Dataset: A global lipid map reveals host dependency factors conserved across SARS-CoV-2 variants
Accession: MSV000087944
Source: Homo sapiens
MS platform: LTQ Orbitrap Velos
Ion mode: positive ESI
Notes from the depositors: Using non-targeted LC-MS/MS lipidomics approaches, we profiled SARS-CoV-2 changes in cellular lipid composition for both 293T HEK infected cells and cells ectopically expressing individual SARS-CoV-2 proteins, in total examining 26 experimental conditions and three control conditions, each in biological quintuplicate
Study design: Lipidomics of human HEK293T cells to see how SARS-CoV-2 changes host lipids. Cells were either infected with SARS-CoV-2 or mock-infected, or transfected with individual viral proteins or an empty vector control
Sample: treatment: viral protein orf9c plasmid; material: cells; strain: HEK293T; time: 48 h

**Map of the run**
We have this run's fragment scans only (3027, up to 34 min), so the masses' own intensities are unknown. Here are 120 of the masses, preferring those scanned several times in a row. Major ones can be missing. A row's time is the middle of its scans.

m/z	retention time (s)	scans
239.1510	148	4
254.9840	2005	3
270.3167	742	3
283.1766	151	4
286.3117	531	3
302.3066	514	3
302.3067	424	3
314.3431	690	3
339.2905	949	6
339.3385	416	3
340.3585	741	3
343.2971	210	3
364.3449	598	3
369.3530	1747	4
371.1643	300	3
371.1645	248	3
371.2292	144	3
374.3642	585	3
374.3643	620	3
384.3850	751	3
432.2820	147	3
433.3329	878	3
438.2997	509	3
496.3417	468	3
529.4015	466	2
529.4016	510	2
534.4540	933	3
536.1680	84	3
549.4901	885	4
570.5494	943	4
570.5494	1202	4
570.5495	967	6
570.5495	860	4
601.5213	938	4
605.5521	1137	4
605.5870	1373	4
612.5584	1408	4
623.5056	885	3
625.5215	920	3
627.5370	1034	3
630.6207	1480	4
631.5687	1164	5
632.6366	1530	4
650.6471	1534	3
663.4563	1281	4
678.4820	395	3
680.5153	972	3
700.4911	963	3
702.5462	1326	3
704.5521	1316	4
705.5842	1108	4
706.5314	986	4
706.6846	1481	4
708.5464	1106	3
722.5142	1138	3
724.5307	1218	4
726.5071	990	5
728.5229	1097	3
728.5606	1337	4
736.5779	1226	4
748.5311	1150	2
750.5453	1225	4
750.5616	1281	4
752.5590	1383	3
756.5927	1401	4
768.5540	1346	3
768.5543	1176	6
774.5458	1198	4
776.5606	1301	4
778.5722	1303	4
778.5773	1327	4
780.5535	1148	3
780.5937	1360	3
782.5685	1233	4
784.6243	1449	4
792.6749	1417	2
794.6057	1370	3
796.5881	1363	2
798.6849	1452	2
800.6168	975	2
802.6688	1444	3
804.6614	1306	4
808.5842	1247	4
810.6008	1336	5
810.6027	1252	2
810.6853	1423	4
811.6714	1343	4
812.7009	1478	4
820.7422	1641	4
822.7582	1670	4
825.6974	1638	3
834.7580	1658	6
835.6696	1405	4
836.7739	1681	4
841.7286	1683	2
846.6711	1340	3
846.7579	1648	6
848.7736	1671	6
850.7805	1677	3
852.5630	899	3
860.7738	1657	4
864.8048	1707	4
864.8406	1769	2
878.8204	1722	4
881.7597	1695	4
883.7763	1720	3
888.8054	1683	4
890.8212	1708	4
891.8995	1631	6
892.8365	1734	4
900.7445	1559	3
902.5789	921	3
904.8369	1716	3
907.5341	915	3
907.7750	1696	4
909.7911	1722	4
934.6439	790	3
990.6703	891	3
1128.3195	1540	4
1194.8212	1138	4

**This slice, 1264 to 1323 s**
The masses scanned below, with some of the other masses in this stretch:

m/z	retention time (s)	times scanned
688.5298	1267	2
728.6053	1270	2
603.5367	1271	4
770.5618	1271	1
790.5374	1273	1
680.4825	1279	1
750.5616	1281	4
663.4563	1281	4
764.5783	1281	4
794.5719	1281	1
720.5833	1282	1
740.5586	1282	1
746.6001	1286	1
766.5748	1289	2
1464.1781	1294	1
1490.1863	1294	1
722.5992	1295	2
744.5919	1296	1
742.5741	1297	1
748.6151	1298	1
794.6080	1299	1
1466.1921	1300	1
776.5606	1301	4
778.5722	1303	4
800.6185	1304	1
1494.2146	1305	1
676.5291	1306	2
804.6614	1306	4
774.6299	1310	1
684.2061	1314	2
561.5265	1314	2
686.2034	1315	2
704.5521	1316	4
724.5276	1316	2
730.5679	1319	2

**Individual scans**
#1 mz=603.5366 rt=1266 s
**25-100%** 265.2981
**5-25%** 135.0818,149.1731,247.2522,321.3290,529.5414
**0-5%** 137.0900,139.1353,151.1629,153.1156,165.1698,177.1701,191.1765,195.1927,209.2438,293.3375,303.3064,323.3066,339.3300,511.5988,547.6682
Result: Tentative composition C39H71O4+. Some main peaks are unassigned, so the spectrum may be mixed.

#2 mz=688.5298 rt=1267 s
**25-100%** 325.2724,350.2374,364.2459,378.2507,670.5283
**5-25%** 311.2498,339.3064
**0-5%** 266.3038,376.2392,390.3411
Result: Tentative composition C38H75NO7P+. A better scan would help confirm this.

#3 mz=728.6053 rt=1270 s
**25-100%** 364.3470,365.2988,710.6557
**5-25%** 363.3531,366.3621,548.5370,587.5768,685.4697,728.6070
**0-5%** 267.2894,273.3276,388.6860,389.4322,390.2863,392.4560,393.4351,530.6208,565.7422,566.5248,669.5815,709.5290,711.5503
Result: Tentative composition C42H82NO8+. A better scan would help confirm this. Some main peaks are unassigned, so the spectrum may be mixed.

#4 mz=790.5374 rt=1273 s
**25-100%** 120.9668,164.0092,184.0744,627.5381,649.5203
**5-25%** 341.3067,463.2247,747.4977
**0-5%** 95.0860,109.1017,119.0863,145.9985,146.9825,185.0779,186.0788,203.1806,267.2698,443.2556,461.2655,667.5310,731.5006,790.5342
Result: Tentative composition C43H78NNaO8P+. A better scan would help confirm this. Estimated probability 0.78.
Peaks: 164.0092 = C2H8NNaO4P+ | 341.3067 = C21H41O3+ | 443.2556 = C21H41NaO6P+ | 463.2247 = C23H37NaO6P+ | 627.5381 = C41H71O4+ | 747.4977 = C41H73NaO8P+ (C2H5N lost) | 790.5342 = C43H78NNaO8P+ precursor

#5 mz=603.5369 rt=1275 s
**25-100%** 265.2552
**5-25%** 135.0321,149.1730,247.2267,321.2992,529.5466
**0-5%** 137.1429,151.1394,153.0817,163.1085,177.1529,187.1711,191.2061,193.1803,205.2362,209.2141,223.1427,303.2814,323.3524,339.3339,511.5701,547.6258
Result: The ion is C39H71O4+. A better scan would help confirm this.

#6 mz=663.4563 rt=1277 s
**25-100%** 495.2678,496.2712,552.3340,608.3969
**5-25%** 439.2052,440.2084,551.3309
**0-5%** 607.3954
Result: Likely Tris(2,4-di-tert-butylphenyl)phosphate, CC(C)(C)c1ccc(OP(=O)(Oc2ccc(C(C)(C)C)cc2C(C)(C)C)Oc2ccc(C(C)(C)C)cc2C(C)(C)C)c(C(C)(C)C)c1 (C42H63O4P, [M+H]+).

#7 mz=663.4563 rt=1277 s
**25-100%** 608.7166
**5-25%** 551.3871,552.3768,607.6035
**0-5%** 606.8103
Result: The ion is C42H64O4P+. A better scan would help confirm this. Some main peaks are unassigned, so the spectrum may be mixed.

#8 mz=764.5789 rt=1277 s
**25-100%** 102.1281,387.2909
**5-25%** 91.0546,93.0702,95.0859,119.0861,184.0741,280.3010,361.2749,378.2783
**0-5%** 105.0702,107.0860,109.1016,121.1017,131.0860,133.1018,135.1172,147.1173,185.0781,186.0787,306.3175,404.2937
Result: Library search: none. Formula: undetermined. Low-mass fragments fit 119.0861 C9H11+, 102.1281 C6H16N+, 95.0859 C7H11+, 93.0702 C7H9+, 91.0546 C7H7+.

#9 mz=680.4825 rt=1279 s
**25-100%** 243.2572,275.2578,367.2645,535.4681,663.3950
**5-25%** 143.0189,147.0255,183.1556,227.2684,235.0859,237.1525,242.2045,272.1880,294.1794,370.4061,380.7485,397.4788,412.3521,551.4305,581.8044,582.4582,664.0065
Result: The ion is C42H67NO4P+. This ion alone may not settle the call.

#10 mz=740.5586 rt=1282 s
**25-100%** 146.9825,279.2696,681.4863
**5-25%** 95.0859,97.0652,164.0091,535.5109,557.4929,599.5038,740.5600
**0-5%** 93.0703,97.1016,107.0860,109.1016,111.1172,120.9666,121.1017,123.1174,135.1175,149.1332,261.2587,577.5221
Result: C40H80NNaO7P+; most likely C40H80NO7P as [M+Na]+. No structure assigned. Estimated probability 0.88.
Peaks: 95.0859 = C7H11+ | 97.0652 = C6H9O+ | 109.1016 = C8H13+ | 121.1017 = C9H13+ | 135.1175 = C10H15+ | 146.9825 = C2H5NaO4P+ | 164.0091 = C2H8NNaO4P+ | 279.2696 = C19H35O+ | 535.5109 = C35H67O3+ | 557.4929 = C35H66NaO3+ | 577.5221 = C37H69O4+ | 681.4863 = C37H71NaO7P+ (C3H9N lost) | 740.5600 = C40H80NNaO7P+ precursor

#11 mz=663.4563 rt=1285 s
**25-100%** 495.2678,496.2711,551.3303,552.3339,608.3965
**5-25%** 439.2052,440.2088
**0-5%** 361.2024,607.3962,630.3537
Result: Likely Tris(2,4-di-tert-butylphenyl)phosphate, CC(C)(C)c1ccc(OP(=O)(Oc2ccc(C(C)(C)C)cc2C(C)(C)C)Oc2ccc(C(C)(C)C)cc2C(C)(C)C)c(C(C)(C)C)c1 (C42H63O4P, [M+H]+).

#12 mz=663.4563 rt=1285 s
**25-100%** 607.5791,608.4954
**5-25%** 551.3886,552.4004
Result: The ion is C42H64O4P+. A better scan would help confirm this. Some main peaks are unassigned, so the spectrum may be mixed.

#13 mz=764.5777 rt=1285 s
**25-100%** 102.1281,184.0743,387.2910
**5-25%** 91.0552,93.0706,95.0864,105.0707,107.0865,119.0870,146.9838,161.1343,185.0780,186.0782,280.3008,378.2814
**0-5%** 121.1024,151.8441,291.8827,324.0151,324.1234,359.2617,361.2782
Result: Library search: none. Formula: undetermined. Low-mass fragments fit 107.0865 C8H11+, 105.0707 C8H9+, 102.1281 C6H16N+, 95.0864 C7H11+, 93.0706 C7H9+, 91.0552 C7H7+.

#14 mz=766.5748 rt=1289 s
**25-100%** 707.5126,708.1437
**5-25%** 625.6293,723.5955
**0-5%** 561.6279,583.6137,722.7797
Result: Tentative composition C44H81NO7P+. A better scan would help confirm this. Some main peaks are unassigned, so the spectrum may be mixed.

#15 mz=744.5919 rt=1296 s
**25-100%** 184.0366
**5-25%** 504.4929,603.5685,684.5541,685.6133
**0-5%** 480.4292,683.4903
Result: Tentative composition C42H83NO7P+.

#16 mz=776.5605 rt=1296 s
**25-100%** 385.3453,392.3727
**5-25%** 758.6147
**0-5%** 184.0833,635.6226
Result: The ion is C45H79NO7P+. A better scan would help confirm this. Some main peaks are unassigned, so the spectrum may be mixed.

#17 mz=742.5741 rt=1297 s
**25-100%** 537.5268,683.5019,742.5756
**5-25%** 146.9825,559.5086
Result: Tentative composition C40H82NNaO7P+. Estimated probability 0.71.
Peaks: 146.9825 = C2H5NaO4P+ | 537.5268 = C35H69O3+ | 559.5086 = C35H68NaO3+ | 683.5019 = C37H73NaO7P+ (C3H9N lost) | 742.5756 = C40H82NNaO7P+ precursor

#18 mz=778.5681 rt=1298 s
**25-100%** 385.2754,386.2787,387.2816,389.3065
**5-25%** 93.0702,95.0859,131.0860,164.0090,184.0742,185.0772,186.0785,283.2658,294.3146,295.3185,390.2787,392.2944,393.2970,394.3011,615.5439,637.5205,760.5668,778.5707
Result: Tentative composition C45H79NO7P+. What was isolated is the M+2 isotope of that ion. Estimated probability 0.56.

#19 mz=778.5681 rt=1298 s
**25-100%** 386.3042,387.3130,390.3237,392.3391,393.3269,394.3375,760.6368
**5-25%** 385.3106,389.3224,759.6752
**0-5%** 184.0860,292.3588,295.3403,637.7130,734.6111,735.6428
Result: Tentative composition C45H79NO7P+. What was isolated is the M+2 isotope of that ion.

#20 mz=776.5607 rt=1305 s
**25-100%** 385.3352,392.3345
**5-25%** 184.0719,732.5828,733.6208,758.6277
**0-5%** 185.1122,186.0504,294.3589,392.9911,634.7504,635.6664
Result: Tentative composition C45H79NO7P+. A better scan would help confirm this.

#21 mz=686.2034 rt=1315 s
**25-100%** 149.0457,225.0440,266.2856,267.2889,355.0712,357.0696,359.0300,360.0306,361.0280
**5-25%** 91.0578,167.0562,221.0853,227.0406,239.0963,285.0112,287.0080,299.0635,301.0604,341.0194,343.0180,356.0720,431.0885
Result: Likely siloxane background ion. Estimated probability 0.95.

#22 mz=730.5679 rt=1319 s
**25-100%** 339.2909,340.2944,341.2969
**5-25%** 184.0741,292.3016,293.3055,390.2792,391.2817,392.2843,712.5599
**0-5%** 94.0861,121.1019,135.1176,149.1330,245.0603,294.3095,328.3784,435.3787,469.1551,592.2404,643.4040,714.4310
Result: Tentative composition C41H79NO7P+. What was isolated is the M+2 isotope of that ion.

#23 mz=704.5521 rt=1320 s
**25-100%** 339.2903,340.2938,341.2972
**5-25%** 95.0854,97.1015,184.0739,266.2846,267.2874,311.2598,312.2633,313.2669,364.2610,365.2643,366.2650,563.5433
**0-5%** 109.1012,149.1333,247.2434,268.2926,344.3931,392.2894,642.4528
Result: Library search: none. Formula: undetermined. Low-mass fragments fit 97.1015 C7H13+, 95.0854 C7H11+.

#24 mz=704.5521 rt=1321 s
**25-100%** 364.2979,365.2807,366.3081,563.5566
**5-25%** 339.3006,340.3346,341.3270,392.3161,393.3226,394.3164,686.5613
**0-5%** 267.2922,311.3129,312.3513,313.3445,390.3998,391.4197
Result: Tentative composition C39H77NO7P+. What was isolated is the M+2 isotope of that ion.

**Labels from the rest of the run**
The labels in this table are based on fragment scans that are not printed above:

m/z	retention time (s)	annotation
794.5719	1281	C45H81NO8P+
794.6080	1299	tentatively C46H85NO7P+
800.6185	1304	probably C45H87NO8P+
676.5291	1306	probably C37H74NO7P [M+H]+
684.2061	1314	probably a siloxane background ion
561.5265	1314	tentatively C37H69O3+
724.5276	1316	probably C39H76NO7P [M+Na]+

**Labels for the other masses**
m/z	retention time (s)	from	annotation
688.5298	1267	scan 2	tentatively C38H75NO7P+
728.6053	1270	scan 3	tentatively C42H82NO8+ (the spectrum may be mixed)
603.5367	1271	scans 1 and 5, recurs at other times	tentatively C39H71O4+ (the spectrum may be mixed) (perhaps background, or a peak's tail)
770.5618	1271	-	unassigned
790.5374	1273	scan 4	tentatively C43H78NNaO8P+
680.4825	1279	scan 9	probably C42H67NO4P+
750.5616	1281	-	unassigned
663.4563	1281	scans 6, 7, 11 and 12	likely Tris(2,4-di-tert-butylphenyl)phosphate, C42H63O4P [M+H]+, usually a lab contaminant
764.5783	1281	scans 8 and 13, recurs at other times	unassigned (perhaps background, or a peak's tail)
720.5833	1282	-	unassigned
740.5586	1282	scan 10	probably C40H80NO7P [M+Na]+
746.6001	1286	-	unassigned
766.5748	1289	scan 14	tentatively C44H81NO7P+ (the spectrum may be mixed)
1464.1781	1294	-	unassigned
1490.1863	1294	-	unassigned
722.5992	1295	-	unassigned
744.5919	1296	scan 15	tentatively C42H83NO7P+
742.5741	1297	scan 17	tentatively C40H82NNaO7P+
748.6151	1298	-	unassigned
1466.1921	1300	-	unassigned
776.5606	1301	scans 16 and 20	probably C45H79NO7P+ (the spectrum may be mixed)
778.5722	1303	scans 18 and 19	perhaps an isotope peak of C45H79NO7P+
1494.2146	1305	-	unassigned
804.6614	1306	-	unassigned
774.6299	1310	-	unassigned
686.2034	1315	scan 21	probably a siloxane background ion
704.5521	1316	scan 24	perhaps an isotope peak of C39H77NO7P+
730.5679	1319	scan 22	perhaps an isotope peak of C41H79NO7P+